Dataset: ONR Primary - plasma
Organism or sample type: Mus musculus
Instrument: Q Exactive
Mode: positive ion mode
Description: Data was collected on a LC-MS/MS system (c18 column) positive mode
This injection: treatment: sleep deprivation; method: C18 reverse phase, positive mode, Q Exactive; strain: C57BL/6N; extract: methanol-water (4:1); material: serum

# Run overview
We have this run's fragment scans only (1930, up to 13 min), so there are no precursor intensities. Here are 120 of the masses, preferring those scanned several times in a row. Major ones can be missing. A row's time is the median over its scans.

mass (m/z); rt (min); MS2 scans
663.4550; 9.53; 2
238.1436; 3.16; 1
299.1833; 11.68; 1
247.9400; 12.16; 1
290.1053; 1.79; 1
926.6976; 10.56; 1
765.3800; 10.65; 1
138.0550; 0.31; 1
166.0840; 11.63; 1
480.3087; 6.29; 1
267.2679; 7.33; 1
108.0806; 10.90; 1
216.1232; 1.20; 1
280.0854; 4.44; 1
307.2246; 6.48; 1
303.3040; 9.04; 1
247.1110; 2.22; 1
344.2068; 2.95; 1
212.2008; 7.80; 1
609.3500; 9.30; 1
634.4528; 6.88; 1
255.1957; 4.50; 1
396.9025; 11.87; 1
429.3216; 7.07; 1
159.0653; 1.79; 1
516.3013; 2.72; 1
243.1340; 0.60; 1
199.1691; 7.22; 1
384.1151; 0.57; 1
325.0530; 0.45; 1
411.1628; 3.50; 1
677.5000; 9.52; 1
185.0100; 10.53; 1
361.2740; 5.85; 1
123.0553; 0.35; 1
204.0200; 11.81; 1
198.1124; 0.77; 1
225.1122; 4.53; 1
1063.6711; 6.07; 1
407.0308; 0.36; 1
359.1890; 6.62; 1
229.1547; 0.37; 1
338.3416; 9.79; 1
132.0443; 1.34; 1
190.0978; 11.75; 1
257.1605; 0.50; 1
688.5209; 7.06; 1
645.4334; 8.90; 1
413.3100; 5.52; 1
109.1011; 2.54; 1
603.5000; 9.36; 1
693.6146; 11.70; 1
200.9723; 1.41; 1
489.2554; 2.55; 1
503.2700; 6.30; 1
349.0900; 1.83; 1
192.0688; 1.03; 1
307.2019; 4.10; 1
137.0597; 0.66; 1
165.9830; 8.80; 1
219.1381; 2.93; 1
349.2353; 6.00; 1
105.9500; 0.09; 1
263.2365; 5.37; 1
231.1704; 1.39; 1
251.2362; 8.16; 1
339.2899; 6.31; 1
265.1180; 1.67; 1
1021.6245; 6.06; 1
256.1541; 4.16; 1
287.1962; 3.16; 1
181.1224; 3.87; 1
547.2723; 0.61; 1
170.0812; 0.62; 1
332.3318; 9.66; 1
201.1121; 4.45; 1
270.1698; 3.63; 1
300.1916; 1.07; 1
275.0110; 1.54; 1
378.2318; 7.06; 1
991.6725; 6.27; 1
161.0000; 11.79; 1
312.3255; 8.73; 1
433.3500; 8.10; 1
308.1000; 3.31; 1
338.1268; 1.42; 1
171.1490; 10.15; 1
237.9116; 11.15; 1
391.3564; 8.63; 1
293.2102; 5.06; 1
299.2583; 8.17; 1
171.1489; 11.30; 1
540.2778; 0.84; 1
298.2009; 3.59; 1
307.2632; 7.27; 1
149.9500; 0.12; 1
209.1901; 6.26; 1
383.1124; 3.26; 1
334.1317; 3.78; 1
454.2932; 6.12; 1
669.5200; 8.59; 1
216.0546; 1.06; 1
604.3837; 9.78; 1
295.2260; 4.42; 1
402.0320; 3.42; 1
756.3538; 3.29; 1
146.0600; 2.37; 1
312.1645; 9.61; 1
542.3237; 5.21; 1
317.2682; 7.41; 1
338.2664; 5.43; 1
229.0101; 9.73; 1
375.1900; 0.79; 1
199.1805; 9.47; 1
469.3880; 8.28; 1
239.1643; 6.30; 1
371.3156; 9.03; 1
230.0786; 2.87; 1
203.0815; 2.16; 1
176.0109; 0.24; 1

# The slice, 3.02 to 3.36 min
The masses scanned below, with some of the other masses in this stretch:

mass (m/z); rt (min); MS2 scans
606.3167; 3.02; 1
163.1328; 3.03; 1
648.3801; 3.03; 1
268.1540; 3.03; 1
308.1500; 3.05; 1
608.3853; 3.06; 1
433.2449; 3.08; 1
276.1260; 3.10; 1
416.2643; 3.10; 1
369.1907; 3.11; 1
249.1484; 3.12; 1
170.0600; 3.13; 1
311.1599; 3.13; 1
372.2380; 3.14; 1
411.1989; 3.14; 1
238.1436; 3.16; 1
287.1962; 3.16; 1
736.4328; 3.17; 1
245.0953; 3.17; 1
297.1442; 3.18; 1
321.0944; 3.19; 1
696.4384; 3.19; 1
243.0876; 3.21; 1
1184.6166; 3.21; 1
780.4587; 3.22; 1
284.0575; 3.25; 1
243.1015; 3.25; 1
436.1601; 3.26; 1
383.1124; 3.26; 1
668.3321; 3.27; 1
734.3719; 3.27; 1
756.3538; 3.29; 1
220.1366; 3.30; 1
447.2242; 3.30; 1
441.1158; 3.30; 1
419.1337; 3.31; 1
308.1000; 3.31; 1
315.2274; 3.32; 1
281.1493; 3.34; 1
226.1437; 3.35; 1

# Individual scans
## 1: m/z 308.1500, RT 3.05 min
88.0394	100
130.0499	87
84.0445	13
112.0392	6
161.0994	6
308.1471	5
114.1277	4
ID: Small ions: 130.0499 C5H8NO3+, 112.0392 C5H6NO2+, 88.0394 C3H6NO2+, 84.0445 C4H6NO+. Formula candidates: C16H22NO5+ 0.39.

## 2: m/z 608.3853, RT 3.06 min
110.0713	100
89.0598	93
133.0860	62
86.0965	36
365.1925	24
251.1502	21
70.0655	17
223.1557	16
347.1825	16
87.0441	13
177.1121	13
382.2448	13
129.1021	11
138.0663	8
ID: Ion formula probably C26H58NO14+. (p = 0.74).
Fragment ions: 251.1502 C11H23O6+; 177.1121 C8H17O4+; 133.0860 C6H13O3+; 89.0598 C4H9O2+; 87.0441 C4H7O2+

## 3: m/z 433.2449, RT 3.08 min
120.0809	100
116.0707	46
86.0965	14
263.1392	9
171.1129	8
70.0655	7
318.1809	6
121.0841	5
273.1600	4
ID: Ion C22H33N4O5+, likely [M+H]+ of C22H32N4O5; structure open. (p = 0.98).
Chance of each structure for C22H32N4O5 [M+H]+: CC(C)CC(NC(=O)CN)C(=O)NC(Cc1ccccc1)C(=O)N1CCCC1C(=O)O (in silico), p=0.09; CCC(C)C(NC(=O)CN)C(=O)NC(Cc1ccccc1)C(=O)N1CCCC1C(=O)O (in silico), p=0.05; not listed, p=0.86
Fragment ions: 318.1809 C17H24N3O3+; 273.1600 C16H21N2O2+; 263.1392 C14H19N2O3+; 171.1129 C8H15N2O2+; 120.0809 C8H10N+; 116.0707 C5H10NO2+; 86.0965 C5H12N+; 70.0655 C4H8N+

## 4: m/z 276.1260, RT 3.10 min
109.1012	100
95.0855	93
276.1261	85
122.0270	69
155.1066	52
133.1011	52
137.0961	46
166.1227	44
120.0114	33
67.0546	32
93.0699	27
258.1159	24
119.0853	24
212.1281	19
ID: Composition C12H22NO4S+; not identified further. (p = 0.99). Likely class: Carboxylic acids and derivatives.
Fragment ions: 276.1261 C12H22NO4S+ (precursor); 258.1159 C12H20NO3S+ loss of H2O; 212.1281 C11H18NO3+ loss of CH4OS; 166.1227 C10H16NO+; 155.1066 C9H15O2+; 137.0961 C9H13O+; 133.1011 C10H13+; 122.0270 C3H8NO2S+; 120.0114 C3H6NO2S+; 119.0853 C9H11+; 109.1012 C8H13+; 95.0855 C7H11+; 93.0699 C7H9+; 67.0546 C5H7+

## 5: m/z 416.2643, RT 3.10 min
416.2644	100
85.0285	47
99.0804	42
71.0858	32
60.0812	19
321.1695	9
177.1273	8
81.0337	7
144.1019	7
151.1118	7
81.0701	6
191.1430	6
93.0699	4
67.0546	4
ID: Tentatively the lipid CAR 14:2;O3 (C21H37NO7, [M+H]+). (p = 0.58).
Fragment ions: 416.2644 C21H38NO7+ (precursor); 321.1695 C18H25O5+; 191.1430 C13H19O+; 177.1273 C12H17O+; 151.1118 C10H15O+; 144.1019 C7H14NO2+; 99.0804 C6H11O+; 93.0699 C7H9+; 85.0285 C4H5O2+; 81.0701 C6H9+; 81.0337 C5H5O+; 71.0858 C5H11+; 67.0546 C5H7+; 60.0812 C3H10N+

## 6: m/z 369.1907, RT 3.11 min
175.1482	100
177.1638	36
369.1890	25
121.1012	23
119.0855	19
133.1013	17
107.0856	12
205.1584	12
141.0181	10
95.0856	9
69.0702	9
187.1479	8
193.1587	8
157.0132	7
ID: Composition C19H29O7+; not identified further. (p = 0.99).
Fragment ions: 369.1890 C19H29O7+ (precursor); 205.1584 C14H21O+; 193.1587 C13H21O+; 187.1479 C14H19+; 177.1638 C13H21+; 175.1482 C13H19+; 157.0132 C6H5O5+; 141.0181 C6H5O4+; 133.1013 C10H13+; 121.1012 C9H13+; 119.0855 C9H11+; 107.0856 C8H11+; 95.0856 C7H11+; 69.0702 C5H9+

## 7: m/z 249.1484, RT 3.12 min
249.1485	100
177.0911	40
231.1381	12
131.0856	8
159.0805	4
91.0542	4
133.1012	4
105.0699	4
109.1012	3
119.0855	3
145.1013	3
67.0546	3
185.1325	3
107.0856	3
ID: Ion C15H21O3+, likely [M+H]+ of C15H20O3; structure open. (p = 0.85).
Fragment ions: 249.1485 C15H21O3+ (precursor); 231.1381 C15H19O2+ loss of H2O; 185.1325 C14H17+ loss of CH2O2 + H2O; 177.0911 C11H13O2+ loss of C4H8O; 159.0805 C11H11O+ loss of C4H10O2; 145.1013 C11H13+; 133.1012 C10H13+; 131.0856 C10H11+; 119.0855 C9H11+; 109.1012 C8H13+; 107.0856 C8H11+; 105.0699 C8H9+; 91.0542 C7H7+; 67.0546 C5H7+

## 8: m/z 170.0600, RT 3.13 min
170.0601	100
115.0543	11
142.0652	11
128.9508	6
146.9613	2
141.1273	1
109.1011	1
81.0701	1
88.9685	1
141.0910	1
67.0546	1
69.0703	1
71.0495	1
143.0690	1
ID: [M+H-H2O]+ of C11H9NO2; best candidate, uncertain: Indoleacrylic acid, O=C(O)C=Cc1c[nH]c2ccccc12. (p = 0.61).
Chance of each structure for C11H9NO2 [M+H-H2O]+: Indoleacrylic acid, O=C(O)C=Cc1c[nH]c2ccccc12, p=0.61; 3-amino-2-naphthoic acid, Nc1cc2ccccc2cc1C(=O)O, p=0.11; not listed, p=0.28
Fragment ions: 170.0601 C11H8NO+ (precursor); 142.0652 C10H8N+ loss of CO; 115.0543 C9H7+ loss of C2HNO

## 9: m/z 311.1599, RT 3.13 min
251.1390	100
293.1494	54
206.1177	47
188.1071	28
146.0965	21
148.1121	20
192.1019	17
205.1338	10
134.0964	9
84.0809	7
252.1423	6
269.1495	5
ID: Ion C15H23N2O5+, likely [M+H]+ of C15H22N2O5; structure open. (p = 0.95). Likely class: Carboxylic acids and derivatives.
Fragment ions: 293.1494 C15H21N2O4+ loss of H2O; 269.1495 C13H21N2O4+ loss of C2H2O; 251.1390 C13H19N2O3+ loss of C2H4O2; 206.1177 C12H16NO2+; 205.1338 C12H17N2O+; 192.1019 C11H14NO2+; 188.1071 C12H14NO+; 148.1121 C10H14N+; 146.0965 C10H12N+; 134.0964 C9H12N+; 84.0809 C5H10N+

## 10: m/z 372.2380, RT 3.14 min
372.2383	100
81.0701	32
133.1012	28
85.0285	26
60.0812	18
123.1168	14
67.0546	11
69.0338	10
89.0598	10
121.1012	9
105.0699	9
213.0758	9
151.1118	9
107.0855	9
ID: Fragments are those of a acylcarnitine. Mass fits CAR 12:2;O2, C19H33NO6, as [M+H]+.
Fragment ions: 372.2383 C19H34NO6+ (precursor); 213.0758 C10H13O5+; 151.1118 C10H15O+; 133.1012 C10H13+; 123.1168 C9H15+; 121.1012 C9H13+; 107.0855 C8H11+; 105.0699 C8H9+; 89.0598 C4H9O2+; 85.0285 C4H5O2+; 81.0701 C6H9+; 69.0338 C4H5O+; 67.0546 C5H7+; 60.0812 C3H10N+

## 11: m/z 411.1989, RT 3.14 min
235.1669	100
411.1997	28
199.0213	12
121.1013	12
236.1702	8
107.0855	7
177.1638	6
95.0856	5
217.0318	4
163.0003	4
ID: Ion C19H32NaO8+, likely [M+Na]+ of C19H32O8; structure open. (p = 0.97).
Fragment ions: 411.1997 C19H32NaO8+ (precursor); 235.1669 C13H24NaO2+; 217.0318 C6H10NaO7+; 199.0213 C6H8NaO6+; 177.1638 C13H21+; 163.0003 C6H4NaO4+; 121.1013 C9H13+; 107.0855 C8H11+; 95.0856 C7H11+

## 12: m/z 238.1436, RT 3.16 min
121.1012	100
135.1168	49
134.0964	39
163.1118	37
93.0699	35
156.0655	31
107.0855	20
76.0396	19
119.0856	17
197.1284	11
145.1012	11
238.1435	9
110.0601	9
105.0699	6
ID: Composition C13H20NO3+; not identified further. (p = 0.99). Likely class: Carboxylic acids and derivatives.
Fragment ions: 238.1435 C13H20NO3+ (precursor); 163.1118 C11H15O+ loss of C2H5NO2; 156.0655 C7H10NO3+ loss of C6H10; 145.1012 C11H13+ loss of C2H7NO3; 135.1168 C10H15+; 134.0964 C9H12N+; 121.1012 C9H13+; 119.0856 C9H11+; 110.0601 C6H8NO+; 107.0855 C8H11+; 105.0699 C8H9+; 93.0699 C7H9+; 76.0396 C2H6NO2+

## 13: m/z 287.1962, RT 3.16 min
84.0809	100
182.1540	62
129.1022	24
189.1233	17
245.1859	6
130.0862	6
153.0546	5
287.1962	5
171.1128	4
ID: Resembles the [M+H]+ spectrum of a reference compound (CC(=O)NC(CCCCNC1CCCC1)C(=O)O, m/z 257.1860); the precursor differs by +CH2O. That gives C14H26N2O4 ([M+H]+). The formula is firmer than the structure.
Fragment ions: 287.1962 C14H27N2O4+ (precursor); 245.1859 C12H25N2O3+ loss of C2H2O; 189.1233 C8H17N2O3+ loss of C6H10O; 182.1540 C11H20NO+; 171.1128 C8H15N2O2+; 130.0862 C6H12NO2+; 129.1022 C6H13N2O+; 84.0809 C5H10N+

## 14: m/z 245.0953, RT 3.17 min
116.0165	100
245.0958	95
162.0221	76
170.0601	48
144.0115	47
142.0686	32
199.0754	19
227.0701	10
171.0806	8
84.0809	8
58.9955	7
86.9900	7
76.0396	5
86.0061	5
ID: Ion C10H17N2O3S+, likely [M+H]+ of C10H16N2O3S; structure open. (p = 0.84). Likely class: Carboxylic acids and derivatives.
Fragment ions: 245.0958 C10H17N2O3S+ (precursor); 162.0221 C5H8NO3S+ loss of C5H9N; 144.0115 C5H6NO2S+; 142.0686 C7H12NS+; 116.0165 C4H6NOS+; 86.9900 C3H3OS+; 86.0061 C3H4NS+; 84.0809 C5H10N+; 76.0396 C2H6NO2+; 58.9955 C2H3S+

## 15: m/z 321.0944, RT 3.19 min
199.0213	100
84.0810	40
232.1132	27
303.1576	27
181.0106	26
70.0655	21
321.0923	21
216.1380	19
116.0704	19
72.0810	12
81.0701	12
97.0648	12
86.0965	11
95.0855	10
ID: Small ions: 116.0704 C5H10NO2+, 97.0648 C6H9O+, 95.0855 C7H11+, 86.0965 C5H12N+, 84.0810 C5H10N+, 81.0701 C6H9+, 72.0810 C4H10N+, 70.0655 C4H8N+.

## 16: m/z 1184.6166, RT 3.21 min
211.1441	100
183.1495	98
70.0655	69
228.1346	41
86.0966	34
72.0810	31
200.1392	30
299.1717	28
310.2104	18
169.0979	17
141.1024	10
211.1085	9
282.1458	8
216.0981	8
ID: Small ions: 141.1024 C7H13N2O+, 86.0966 C5H12N+, 72.0810 C4H10N+, 70.0655 C4H8N+.

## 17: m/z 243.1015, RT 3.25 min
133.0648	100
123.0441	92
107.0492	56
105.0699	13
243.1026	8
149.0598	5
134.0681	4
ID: [M+H]+, C15H14O3, Oc1ccc(C2COc3cc(O)ccc3C2)cc1, Equol [level 2]. Compound class: Phenylpropanoids and polyketides / Isoflavonoids.
Fragment ions: 243.1026 C15H15O3+ (precursor); 149.0598 C9H9O2+ loss of C6H6O; 133.0648 C9H9O+; 123.0441 C7H7O2+; 107.0492 C7H7O+ hydroxybenzyl; 105.0699 C8H9+

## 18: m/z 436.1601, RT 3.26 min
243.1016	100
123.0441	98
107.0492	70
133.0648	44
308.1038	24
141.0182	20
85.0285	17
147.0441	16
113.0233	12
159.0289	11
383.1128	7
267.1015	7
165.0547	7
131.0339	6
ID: Ion C21H26NO9+, likely [M+NH4]+ of C21H22O9; structure open. (p = 0.99). Likely class: Isoflavonoids.
Chance of each structure for C21H22O9 [M+NH4]+: Equol 7-O-glucuronide, O=C(O)C1OC(Oc2ccc3c(c2)OCC(c2ccc(O)cc2)C3)C(O)C(O)C1O, p=0.27; Equol 4'-O-glucuronide, O=C(O)C1OC(Oc2ccc(C3COc4cc(O)ccc4C3)cc2)C(O)C(O)C1O, p=0.09; not listed, p=0.64
Fragment ions: 383.1128 C21H19O7+ loss of 2 H2O + NH3; 308.1038 C19H16O4+•; 267.1015 C17H15O3+; 243.1016 C15H15O3+; 165.0547 C9H9O3+; 159.0289 C6H7O5+; 147.0441 C9H7O2+; 141.0182 C6H5O4+; 133.0648 C9H9O+; 131.0339 C5H7O4+; 123.0441 C7H7O2+; 113.0233 C5H5O3+; 107.0492 C7H7O+; 85.0285 C4H5O2+

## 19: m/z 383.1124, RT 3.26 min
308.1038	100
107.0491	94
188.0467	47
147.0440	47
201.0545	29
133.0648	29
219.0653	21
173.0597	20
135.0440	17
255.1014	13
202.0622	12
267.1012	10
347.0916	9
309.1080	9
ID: Comes out with scan 18, and the two masses fit one molecule, C21H22O9, as [M+NH4]+ there and [M+H-2H2O]+ here. That would make the ion C21H19O7+.
Fragment ions: 347.0916 C21H15O5+ loss of 2 H2O; 308.1038 C19H16O4+•; 267.1012 C17H15O3+; 255.1014 C16H15O3+; 219.0653 C12H11O4+; 202.0622 C12H10O3+•; 201.0545 C12H9O3+; 188.0467 C11H8O3+•; 173.0597 C11H9O2+; 147.0440 C9H7O2+; 135.0440 C8H7O2+; 133.0648 C9H9O+; 107.0491 C7H7O+

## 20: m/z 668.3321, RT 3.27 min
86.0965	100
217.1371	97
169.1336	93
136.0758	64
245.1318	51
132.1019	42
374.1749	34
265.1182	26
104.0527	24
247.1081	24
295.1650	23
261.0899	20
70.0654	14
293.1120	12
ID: Ion C31H50N5O9S+, likely [M+H]+ of C31H49N5O9S; structure open. (p = 0.71).
Fragment ions: 374.1749 C16H28N3O5S+; 295.1650 C15H23N2O4+; 265.1182 C13H17N2O4+; 261.0899 C10H17N2O4S+; 247.1081 C13H15N2O3+; 217.1371 C10H21N2OS+; 169.1336 C9H17N2O+; 136.0758 C8H10NO+; 132.1019 C6H14NO2+; 104.0527 C4H10NS+; 86.0965 C5H12N+; 70.0654 C4H8N+

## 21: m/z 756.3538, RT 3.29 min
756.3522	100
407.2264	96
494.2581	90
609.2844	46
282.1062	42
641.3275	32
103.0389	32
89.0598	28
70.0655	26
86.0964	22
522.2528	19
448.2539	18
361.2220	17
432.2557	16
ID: Ion C34H51N7NaO11+, likely [M+Na]+ of C34H51N7O11; structure open. (p = 0.83). Likely class: Carboxylic acids and derivatives. Another ion of the same compound would help confirm this.
Fragment ions: 756.3522 C34H51N7NaO11+ (precursor); 609.2844 C25H42N6NaO10+; 103.0389 C4H7O3+; 89.0598 C4H9O2+; 86.0964 C5H12N+; 70.0655 C4H8N+

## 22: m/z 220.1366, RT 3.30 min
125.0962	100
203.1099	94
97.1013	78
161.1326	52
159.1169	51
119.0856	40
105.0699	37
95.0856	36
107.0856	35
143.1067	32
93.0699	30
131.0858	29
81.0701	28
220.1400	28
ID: Ion formula probably C10H22NO2S+. (p = 0.70).
Fragment ions: 203.1099 C10H19O2S+ loss of NH3; 143.1067 C8H15O2+ loss of C2H7NS; 125.0962 C8H13O+; 119.0856 C9H11+; 107.0856 C8H11+; 105.0699 C8H9+; 97.1013 C7H13+; 95.0856 C7H11+; 93.0699 C7H9+; 81.0701 C6H9+

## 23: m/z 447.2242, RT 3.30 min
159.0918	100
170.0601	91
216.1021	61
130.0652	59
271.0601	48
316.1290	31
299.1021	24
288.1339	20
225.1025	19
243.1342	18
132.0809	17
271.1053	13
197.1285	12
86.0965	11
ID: Ion C22H31N4O6+, likely [M+H]+ of C22H30N4O6; structure open. (p = 0.97).
Chance of each structure for C22H30N4O6 [M+H]+: CC(C)CC(NC(=O)C(CCC(=O)O)NC(=O)C(N)Cc1c[nH]c2ccccc12)C(=O)O, p=0.13; CCC(C)C(NC(=O)C(CCC(=O)O)NC(=O)C(N)Cc1c[nH]c2ccccc12)C(=O)O, p=0.07; not listed, p=0.80
Fragment ions: 316.1290 C16H18N3O4+; 299.1021 C16H15N2O4+; 288.1339 C15H18N3O3+; 271.1053 C12H17NO6+•; 271.0601 C15H11O5+; 243.1342 C11H19N2O4+; 225.1025 C14H13N2O+; 216.1021 C13H14NO2+; 197.1285 C10H17N2O2+; 170.0601 C11H8NO+; 159.0918 C10H11N2+; 132.0809 C9H10N+; 130.0652 C9H8N+; 86.0965 C5H12N+

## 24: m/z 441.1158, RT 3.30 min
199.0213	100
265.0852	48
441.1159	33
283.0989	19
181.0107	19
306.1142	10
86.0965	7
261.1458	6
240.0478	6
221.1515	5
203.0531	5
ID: Comes out with scan 18, and the two masses fit one molecule, C21H22O9, as [M+NH4]+ there and [M+Na]+ here. That would make the ion C21H22NaO9+.
Chance of each structure for C21H22O9 [M+Na]+: Equol 4'-O-glucuronide, O=C(O)C1OC(Oc2ccc(C3COc4cc(O)ccc4C3)cc2)C(O)C(O)C1O, p=0.12; Equol 7-O-glucuronide, O=C(O)C1OC(Oc2ccc3c(c2)OCC(c2ccc(O)cc2)C3)C(O)C(O)C1O, p=0.10; not listed, p=0.78
Fragment ions: 441.1159 C21H22NaO9+ (precursor); 265.0852 C17H13O3+; 203.0531 C6H12NaO6+; 199.0213 C6H8NaO6+; 181.0107 C6H6NaO5+

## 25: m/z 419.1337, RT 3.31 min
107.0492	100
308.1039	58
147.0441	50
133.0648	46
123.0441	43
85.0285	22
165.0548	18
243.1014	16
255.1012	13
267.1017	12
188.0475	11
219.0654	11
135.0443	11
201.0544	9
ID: Comes out with scan 18, and together they fit one molecule, C21H22O9, as [M+NH4]+ there and [M+H]+ here. The ion is then C21H23O9+.
Chance of each structure for C21H22O9 [M+H]+: Equol 7-O-glucuronide, O=C(O)C1OC(Oc2ccc3c(c2)OCC(c2ccc(O)cc2)C3)C(O)C(O)C1O, p=0.48; Equol 4'-O-glucuronide, O=C(O)C1OC(Oc2ccc(C3COc4cc(O)ccc4C3)cc2)C(O)C(O)C1O, p=0.11; not listed, p=0.41
Fragment ions: 308.1039 C19H16O4+•; 267.1017 C17H15O3+; 255.1012 C16H15O3+; 243.1014 C15H15O3+; 219.0654 C12H11O4+; 201.0544 C12H9O3+; 188.0475 C11H8O3+•; 165.0548 C9H9O3+; 147.0441 C9H7O2+; 135.0443 C8H7O2+; 133.0648 C9H9O+; 123.0441 C7H7O2+; 107.0492 C7H7O+; 85.0285 C4H5O2+

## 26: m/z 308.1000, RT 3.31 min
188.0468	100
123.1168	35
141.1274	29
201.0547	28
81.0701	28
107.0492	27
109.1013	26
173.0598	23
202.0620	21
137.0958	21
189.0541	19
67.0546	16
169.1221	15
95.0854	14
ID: Small ions: 107.0492 C7H7O+, 95.0854 C7H11+, 81.0701 C6H9+, 67.0546 C5H7+. Formula candidates: C10H19N3O6P+ 0.21.

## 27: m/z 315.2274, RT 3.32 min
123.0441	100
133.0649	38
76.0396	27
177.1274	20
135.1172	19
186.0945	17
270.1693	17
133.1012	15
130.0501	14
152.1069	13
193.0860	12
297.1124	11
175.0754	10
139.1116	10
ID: Neutral losses: C2H7N to 270.1693. Small ions: 152.1069 C9H14NO+, 135.1172 C10H15+, 130.0501 C5H8NO3+, 76.0396 C2H6NO2+.

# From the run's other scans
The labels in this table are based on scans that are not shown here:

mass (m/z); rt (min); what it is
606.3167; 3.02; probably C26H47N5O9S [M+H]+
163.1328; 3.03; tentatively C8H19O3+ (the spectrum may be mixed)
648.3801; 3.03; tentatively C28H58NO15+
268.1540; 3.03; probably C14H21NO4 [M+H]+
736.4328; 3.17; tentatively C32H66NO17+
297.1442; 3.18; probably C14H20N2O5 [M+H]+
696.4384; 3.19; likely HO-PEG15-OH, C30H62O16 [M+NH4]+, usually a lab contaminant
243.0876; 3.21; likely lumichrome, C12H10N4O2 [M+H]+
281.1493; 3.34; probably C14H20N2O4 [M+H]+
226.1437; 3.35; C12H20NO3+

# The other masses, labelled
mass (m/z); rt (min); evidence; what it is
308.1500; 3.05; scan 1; not assigned
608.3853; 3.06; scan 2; tentatively C26H58NO14+
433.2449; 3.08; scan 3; probably C22H32N4O5 [M+H]+
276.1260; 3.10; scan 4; C12H22NO4S+
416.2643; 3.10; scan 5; tentatively CAR 14:2;O3, C21H37NO7 [M+H]+
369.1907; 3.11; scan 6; C19H29O7+
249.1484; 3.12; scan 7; probably C15H20O3 [M+H]+
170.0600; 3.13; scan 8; tentatively Indoleacrylic acid, C11H9NO2 [M+H-H2O]+
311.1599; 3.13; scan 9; probably C15H22N2O5 [M+H]+
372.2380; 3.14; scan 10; CAR 12:2;O2, C19H33NO6 [M+H]+
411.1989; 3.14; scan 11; probably C19H32O8 [M+Na]+
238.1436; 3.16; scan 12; C13H20NO3+
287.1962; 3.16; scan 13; probably C14H26N2O4 [M+H]+
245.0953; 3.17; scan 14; probably C10H16N2O3S [M+H]+
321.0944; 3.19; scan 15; not assigned
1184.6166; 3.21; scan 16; not assigned
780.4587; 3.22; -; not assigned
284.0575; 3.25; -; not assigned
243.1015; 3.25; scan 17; putatively Equol, C15H14O3 [M+H]+
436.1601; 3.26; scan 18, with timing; probably [M+NH4]+ of the molecule that gives 419.1337 (C21H22O9)
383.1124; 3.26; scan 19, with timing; probably [M+H-2H2O]+ of the molecule that gives 419.1337 (C21H22O9)
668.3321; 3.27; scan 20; probably C31H49N5O9S [M+H]+
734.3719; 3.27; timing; probably [M+H]+ of the molecule that gives 756.3538 (C34H51N7O11)
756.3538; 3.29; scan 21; probably C34H51N7O11 [M+Na]+
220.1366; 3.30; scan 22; tentatively C10H22NO2S+
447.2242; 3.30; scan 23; probably C22H30N4O6 [M+H]+
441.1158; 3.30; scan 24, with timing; probably [M+Na]+ of the molecule that gives 419.1337 (C21H22O9)
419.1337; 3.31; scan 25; probably C21H22O9 [M+H]+
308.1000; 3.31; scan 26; not assigned
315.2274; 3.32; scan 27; not assigned

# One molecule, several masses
- At 3.29 min, 2 masses probably come from one molecule, C34H51N7O11: 756.3538 [M+Na]+ and 734.3719 [M+H]+.
- At 3.31 min, 4 masses probably come from one molecule, C21H22O9: 419.1337 [M+H]+, 441.1158 [M+Na]+, 436.1601 [M+NH4]+ and 383.1124 [M+H-2H2O]+.